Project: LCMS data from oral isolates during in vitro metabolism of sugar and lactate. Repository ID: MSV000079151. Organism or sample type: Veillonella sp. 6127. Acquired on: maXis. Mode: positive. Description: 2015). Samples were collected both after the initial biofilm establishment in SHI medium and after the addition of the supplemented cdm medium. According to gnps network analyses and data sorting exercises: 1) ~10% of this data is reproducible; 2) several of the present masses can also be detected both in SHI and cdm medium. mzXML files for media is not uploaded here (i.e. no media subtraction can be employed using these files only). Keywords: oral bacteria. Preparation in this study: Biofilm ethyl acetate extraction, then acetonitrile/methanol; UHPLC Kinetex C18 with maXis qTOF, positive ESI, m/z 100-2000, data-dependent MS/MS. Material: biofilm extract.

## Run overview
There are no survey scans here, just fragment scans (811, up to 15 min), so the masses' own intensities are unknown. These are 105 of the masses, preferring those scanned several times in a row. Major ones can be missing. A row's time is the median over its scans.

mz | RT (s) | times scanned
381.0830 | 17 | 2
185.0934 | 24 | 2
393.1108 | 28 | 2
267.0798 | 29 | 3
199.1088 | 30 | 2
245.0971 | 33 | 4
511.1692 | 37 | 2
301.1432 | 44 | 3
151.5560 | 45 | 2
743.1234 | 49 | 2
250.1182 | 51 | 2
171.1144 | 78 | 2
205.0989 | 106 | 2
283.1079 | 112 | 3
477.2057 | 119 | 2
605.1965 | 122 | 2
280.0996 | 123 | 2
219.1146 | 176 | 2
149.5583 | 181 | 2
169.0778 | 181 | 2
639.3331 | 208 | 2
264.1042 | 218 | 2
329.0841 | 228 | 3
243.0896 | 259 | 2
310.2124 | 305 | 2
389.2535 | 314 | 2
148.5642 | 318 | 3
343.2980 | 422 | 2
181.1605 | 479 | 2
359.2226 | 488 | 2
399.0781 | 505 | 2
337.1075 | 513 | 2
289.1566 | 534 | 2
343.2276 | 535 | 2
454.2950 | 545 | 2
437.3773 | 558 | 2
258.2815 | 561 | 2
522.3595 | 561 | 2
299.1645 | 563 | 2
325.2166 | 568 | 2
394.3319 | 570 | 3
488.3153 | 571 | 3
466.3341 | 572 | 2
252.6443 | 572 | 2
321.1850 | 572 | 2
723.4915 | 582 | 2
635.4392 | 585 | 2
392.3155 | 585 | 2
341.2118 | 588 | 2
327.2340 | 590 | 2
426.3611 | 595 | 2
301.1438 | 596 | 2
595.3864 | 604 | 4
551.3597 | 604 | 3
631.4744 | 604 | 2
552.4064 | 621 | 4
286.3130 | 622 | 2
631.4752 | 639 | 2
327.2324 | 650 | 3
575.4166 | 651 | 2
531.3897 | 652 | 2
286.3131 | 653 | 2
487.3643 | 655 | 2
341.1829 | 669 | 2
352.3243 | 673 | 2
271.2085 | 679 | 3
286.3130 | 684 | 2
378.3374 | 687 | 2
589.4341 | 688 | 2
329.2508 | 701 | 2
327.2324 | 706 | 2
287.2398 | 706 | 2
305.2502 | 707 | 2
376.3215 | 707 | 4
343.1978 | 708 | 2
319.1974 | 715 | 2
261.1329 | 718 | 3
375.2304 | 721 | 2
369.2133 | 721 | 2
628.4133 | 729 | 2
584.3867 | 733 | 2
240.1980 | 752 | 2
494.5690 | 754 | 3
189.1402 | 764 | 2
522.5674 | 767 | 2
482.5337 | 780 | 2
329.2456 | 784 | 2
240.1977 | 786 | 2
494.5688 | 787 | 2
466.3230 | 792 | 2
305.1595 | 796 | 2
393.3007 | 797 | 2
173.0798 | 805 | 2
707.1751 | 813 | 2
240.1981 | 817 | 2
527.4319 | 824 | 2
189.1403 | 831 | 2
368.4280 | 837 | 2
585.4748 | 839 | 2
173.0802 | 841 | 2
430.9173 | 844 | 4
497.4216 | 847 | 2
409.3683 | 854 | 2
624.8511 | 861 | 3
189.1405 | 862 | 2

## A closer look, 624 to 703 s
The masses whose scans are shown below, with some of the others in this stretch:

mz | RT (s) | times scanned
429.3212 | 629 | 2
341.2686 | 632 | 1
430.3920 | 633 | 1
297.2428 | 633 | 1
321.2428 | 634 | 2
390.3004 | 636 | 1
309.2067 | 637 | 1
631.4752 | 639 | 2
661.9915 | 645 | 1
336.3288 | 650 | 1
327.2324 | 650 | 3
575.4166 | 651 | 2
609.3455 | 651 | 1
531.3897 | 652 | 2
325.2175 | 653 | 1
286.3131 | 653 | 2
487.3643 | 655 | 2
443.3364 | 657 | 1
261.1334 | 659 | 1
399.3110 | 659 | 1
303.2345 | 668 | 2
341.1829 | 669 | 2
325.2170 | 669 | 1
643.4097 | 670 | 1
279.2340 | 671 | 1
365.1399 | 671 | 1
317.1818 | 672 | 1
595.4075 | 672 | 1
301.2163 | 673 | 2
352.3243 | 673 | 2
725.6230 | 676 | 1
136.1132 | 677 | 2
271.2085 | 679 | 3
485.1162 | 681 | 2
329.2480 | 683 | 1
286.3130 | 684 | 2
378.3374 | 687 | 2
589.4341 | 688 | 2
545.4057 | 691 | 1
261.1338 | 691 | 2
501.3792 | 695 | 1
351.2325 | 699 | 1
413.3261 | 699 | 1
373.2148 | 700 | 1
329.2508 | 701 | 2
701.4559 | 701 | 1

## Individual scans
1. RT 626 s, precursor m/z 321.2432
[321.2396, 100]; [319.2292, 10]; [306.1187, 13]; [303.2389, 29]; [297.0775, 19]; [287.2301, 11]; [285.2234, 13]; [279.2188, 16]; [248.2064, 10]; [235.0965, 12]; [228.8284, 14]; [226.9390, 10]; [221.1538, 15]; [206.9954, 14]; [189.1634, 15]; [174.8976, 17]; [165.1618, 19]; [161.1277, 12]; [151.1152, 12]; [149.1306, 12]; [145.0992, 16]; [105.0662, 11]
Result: Tentative composition C20H33O3+. A better scan would help confirm this.

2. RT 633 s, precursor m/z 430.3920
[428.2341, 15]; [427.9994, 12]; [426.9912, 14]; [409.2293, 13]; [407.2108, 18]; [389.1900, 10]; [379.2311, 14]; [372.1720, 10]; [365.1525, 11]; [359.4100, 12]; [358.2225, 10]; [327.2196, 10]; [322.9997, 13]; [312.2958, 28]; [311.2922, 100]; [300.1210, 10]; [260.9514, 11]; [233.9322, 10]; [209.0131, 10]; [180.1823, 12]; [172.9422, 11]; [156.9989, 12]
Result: Tentative composition C25H52NO4+. Much of the strong signal is not assigned to this ion.

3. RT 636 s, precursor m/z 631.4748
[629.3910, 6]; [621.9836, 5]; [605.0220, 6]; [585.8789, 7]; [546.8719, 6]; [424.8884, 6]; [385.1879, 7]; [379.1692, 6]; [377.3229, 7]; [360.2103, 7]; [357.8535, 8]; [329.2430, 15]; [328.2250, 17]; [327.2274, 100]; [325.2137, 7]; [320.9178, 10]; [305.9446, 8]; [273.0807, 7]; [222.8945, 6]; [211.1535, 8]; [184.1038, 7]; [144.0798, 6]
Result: Tentative composition C40H64NaO4+. A better scan would help confirm this. (p = 0.68).
Peak formulas, by exact mass:
  377.3229 C28H41+

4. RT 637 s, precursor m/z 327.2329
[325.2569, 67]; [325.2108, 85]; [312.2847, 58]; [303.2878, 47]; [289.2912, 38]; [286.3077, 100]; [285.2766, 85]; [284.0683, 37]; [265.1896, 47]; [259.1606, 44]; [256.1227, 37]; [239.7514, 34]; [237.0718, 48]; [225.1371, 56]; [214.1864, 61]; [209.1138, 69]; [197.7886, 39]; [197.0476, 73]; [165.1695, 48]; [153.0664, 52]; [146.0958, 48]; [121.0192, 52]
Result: Tentative composition C20H32NaO2+. This ion alone may not settle the call.

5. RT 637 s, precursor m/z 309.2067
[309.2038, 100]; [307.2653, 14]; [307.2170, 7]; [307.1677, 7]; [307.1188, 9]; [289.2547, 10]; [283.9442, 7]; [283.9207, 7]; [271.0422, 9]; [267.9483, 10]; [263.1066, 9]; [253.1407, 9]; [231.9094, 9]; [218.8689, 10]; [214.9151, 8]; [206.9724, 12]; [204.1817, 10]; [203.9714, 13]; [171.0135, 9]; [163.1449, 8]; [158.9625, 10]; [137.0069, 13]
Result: Tentative composition C16H30NaO4+. A better scan would help confirm this.

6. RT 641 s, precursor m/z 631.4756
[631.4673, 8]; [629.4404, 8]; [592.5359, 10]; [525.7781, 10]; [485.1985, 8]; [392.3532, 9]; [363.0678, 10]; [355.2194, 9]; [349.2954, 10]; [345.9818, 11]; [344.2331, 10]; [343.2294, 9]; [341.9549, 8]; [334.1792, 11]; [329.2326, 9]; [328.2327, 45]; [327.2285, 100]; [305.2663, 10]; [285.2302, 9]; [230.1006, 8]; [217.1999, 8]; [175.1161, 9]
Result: Tentative composition C40H64NaO4+. A better scan would help confirm this. (p = 0.70).
Peak formulas, by exact mass:
  305.2663 C17H37O4+
  343.2294 C22H31O3+
  355.2194 C21H32NaO3+
  631.4673 C40H64NaO4+ precursor

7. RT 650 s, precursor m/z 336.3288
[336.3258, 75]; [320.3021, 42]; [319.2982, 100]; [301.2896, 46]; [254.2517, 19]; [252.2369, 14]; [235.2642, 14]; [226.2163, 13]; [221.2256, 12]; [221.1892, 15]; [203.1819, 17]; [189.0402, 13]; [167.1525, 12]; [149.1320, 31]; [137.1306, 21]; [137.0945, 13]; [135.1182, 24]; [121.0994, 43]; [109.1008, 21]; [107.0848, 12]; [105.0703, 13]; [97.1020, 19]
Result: Tentative composition C22H42NO+. (p = 0.59).
Peak formulas, by exact mass:
  97.1020 C7H13+
  105.0703 C8H9+
  107.0848 C8H11+
  109.1008 C8H13+
  121.0994 C9H13+
  135.1182 C10H15+
  137.0945 C9H13O+
  137.1306 C10H17+
  149.1320 C11H17+
  221.1892 C15H25O+
  221.2256 C16H29+
  226.2163 C14H28NO+
  301.2896 C22H37+ (H2O + NH3 lost)
  319.2982 C22H39O+ (NH3 lost)
  336.3258 C22H42NO+ precursor

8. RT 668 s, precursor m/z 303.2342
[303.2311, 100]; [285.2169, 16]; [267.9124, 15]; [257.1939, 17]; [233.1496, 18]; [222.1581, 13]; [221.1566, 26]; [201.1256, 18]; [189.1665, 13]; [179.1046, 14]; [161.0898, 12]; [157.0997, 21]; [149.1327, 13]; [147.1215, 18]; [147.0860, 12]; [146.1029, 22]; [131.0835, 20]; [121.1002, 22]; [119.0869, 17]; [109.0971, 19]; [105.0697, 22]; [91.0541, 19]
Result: The ion is C20H31O2+.

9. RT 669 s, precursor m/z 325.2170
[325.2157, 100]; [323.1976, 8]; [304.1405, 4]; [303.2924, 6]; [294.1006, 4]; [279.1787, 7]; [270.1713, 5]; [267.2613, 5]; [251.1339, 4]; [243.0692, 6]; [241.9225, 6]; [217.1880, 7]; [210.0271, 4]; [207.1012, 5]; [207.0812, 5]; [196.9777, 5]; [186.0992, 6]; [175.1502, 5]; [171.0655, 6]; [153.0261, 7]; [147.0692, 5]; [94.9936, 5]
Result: The ion is C20H30NaO2+. This ion alone may not settle the call.

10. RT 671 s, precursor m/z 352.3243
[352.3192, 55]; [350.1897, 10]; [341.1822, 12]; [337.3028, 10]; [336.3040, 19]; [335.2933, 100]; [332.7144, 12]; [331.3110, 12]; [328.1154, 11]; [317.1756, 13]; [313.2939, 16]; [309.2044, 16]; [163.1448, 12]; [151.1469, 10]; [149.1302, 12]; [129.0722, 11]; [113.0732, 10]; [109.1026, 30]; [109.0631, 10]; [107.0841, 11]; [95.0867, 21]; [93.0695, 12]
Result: Tentative composition C22H42NO2+. (p = 0.68).
Peak formulas, by exact mass:
  93.0695 C7H9+
  95.0867 C7H11+
  107.0841 C8H11+
  109.0631 C7H9O+
  109.1026 C8H13+
  149.1302 C11H17+
  151.1469 C11H19+
  335.2933 C22H39O2+ (NH3 lost)
  352.3192 C22H42NO2+ precursor

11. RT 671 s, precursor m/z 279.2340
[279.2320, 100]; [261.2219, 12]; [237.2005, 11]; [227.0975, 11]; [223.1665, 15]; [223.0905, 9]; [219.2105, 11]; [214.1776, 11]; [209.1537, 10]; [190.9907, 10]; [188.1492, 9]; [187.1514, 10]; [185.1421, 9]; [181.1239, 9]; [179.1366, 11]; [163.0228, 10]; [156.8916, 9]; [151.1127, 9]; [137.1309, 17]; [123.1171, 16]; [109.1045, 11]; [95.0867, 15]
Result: Tentative composition C18H31O2+.

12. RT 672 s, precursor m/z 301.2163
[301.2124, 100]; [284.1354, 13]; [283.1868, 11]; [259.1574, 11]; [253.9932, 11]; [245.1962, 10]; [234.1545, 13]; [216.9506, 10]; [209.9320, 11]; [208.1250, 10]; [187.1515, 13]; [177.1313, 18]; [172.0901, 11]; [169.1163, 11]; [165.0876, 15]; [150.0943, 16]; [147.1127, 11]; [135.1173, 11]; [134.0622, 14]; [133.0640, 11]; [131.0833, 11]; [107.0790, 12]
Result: The ion is C18H30NaO2+. This ion alone may not settle the call.

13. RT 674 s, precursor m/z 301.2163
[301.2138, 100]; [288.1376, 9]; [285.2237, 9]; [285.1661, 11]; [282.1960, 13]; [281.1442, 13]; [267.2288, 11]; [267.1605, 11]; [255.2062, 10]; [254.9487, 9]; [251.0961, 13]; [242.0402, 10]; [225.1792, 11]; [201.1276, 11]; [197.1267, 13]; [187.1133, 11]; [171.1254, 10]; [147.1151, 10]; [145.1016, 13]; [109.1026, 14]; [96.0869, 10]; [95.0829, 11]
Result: The ion is C18H30NaO2+. This ion alone may not settle the call.

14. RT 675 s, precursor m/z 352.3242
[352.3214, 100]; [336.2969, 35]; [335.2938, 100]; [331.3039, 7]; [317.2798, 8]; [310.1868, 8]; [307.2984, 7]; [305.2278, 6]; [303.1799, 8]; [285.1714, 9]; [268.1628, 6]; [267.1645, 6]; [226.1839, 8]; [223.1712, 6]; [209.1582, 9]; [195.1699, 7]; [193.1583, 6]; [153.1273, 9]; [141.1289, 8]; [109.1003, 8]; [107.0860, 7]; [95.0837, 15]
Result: Tentative composition C22H42NO2+. (p = 0.59).
Peak formulas, by exact mass:
  95.0837 C7H11+
  107.0860 C8H11+
  109.1003 C8H13+
  141.1289 C9H17O+
  153.1273 C10H17O+
  193.1583 C13H21O+
  223.1712 C14H23O2+
  307.2984 C21H39O+ (CH3NO lost)
  317.2798 C22H37O+ (H2O + NH3 lost)
  335.2938 C22H39O2+ (NH3 lost)
  352.3214 C22H42NO2+ precursor

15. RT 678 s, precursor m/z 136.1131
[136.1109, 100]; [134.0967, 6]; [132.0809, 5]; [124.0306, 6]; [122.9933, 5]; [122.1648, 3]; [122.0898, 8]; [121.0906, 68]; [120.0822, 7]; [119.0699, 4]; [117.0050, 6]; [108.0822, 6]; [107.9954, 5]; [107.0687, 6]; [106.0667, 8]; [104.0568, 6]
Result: The ion is C9H14N+. A better scan would help confirm this.

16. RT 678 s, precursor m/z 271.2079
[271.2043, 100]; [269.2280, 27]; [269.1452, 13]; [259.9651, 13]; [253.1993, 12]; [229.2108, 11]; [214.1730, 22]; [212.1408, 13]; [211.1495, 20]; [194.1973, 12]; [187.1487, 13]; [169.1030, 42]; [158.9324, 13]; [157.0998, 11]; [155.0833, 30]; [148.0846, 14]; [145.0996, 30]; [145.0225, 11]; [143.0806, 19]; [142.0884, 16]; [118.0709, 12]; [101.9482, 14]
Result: The ion is C19H27O+. A better scan would help confirm this.

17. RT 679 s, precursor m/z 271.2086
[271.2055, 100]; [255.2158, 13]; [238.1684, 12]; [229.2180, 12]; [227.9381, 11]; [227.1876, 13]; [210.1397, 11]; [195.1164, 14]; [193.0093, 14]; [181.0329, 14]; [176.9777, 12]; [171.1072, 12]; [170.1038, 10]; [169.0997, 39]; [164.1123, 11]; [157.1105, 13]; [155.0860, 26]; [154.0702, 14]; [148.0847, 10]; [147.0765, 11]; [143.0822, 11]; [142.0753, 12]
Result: The ion is C19H27O+. A better scan would help confirm this.

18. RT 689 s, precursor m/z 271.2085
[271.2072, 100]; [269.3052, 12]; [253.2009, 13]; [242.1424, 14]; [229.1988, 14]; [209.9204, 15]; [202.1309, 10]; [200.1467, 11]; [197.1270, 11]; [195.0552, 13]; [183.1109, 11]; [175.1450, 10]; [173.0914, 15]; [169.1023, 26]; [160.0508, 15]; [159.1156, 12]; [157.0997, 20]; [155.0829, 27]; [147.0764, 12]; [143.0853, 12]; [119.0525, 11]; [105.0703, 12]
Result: Tentative composition C19H27O+. A better scan would help confirm this. Much of the strong signal is not assigned to this ion.

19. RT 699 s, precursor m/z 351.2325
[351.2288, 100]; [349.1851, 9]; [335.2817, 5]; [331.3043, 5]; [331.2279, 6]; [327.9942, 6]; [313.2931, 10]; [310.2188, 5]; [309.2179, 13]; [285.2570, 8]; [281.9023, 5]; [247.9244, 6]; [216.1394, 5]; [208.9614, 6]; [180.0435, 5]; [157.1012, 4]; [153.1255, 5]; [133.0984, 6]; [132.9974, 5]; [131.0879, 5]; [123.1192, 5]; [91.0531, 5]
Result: The ion is C22H32NaO2+. This ion alone may not settle the call.

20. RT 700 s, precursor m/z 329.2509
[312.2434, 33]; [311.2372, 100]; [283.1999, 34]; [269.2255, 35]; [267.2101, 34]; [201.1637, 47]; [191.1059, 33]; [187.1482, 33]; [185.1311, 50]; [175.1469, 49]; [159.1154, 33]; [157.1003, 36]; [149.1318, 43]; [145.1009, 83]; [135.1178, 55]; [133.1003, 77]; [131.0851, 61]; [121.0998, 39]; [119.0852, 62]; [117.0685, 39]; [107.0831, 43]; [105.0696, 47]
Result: Likely the lipid FA 22:6 (C22H32O2, [M+H]+). (p = 0.80).
Peak formulas, by exact mass:
  105.0696 C8H9+
  117.0685 C9H9+
  119.0852 C9H11+
  121.0998 C9H13+
  131.0851 C10H11+
  133.1003 C10H13+
  135.1178 C10H15+
  145.1009 C11H13+
  149.1318 C11H17+
  157.1003 C12H13+
  159.1154 C12H15+
  175.1469 C13H19+
  185.1311 C14H17+
  187.1482 C14H19+
  191.1059 C12H15O2+
  201.1637 C15H21+
  267.2101 C20H27+ (C2H6O2 lost)
  269.2255 C20H29+ (C2H4O2 lost)
  311.2372 C22H31O+ (H2O lost)

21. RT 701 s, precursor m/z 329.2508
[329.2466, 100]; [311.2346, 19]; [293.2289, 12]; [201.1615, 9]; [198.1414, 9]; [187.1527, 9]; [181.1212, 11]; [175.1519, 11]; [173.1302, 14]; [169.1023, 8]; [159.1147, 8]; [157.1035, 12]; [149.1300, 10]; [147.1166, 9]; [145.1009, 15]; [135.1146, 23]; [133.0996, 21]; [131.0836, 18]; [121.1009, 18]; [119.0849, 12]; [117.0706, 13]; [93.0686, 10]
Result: Tentative composition C22H33O2+. (p = 0.88).
Peak formulas, by exact mass:
  93.0686 C7H9+
  117.0706 C9H9+
  119.0849 C9H11+
  121.1009 C9H13+
  131.0836 C10H11+
  133.0996 C10H13+
  135.1146 C10H15+
  145.1009 C11H13+
  147.1166 C11H15+
  159.1147 C12H15+
  169.1023 C13H13+
  173.1302 C13H17+
  181.1212 C11H17O2+
  201.1615 C15H21+
  293.2289 C22H29+ (2 H2O lost)
  311.2346 C22H31O+ (H2O lost)
  329.2466 C22H33O2+ precursor

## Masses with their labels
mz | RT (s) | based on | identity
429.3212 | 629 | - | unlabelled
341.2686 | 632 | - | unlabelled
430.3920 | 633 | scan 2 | tentatively C25H52NO4+ (the spectrum may be mixed)
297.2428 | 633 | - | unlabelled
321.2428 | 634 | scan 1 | tentatively C20H33O3+
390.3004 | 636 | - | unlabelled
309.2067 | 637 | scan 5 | tentatively C16H30NaO4+
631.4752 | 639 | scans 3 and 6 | tentatively C40H64NaO4+
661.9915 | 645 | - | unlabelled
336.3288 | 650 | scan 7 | tentatively C22H42NO+
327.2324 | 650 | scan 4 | tentatively C20H32NaO2+
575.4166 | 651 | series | probably an ethoxylated polymer, in a series 44.026 Da apart in neutral mass
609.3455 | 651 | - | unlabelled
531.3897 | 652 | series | probably an ethoxylated polymer, in a series 44.026 Da apart in neutral mass
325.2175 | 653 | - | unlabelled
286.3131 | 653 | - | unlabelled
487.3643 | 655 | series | probably an ethoxylated polymer, in a series 44.026 Da apart in neutral mass
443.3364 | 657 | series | probably an ethoxylated polymer, in a series 44.026 Da apart in neutral mass
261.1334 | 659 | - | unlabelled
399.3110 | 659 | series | probably an ethoxylated polymer, in a series 44.026 Da apart in neutral mass
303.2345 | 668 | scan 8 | probably C20H31O2+
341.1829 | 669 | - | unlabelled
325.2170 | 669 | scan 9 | probably C20H30NaO2+
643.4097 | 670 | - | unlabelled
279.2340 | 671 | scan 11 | tentatively C18H31O2+
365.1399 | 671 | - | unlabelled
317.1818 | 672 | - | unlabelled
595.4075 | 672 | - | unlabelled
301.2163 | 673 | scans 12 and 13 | probably C18H30NaO2+
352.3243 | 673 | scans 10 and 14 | tentatively C22H42NO2+
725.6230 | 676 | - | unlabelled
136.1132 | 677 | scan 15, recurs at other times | probably C9H14N+ (perhaps background, or a peak's tail)
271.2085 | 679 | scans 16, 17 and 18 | probably C19H27O+
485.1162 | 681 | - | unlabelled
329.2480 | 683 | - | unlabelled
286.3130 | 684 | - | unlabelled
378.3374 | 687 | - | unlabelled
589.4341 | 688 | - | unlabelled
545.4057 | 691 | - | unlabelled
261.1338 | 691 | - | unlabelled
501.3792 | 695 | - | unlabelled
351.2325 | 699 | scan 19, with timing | probably [M+Na]+ of the molecule that gives 329.2508 (likely FA 22:6)
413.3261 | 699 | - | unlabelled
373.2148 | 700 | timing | probably [M+2Na-H]+ of the molecule that gives 329.2508 (likely FA 22:6)
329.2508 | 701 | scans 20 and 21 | likely FA 22:6, C22H32O2 [M+H]+
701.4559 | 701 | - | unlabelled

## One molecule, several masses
- At 701 s, 3 masses probably come from one molecule, likely FA 22:6 (C22H32O2): 329.2508 [M+H]+, 351.2325 [M+Na]+ and 373.2148 [M+2Na-H]+.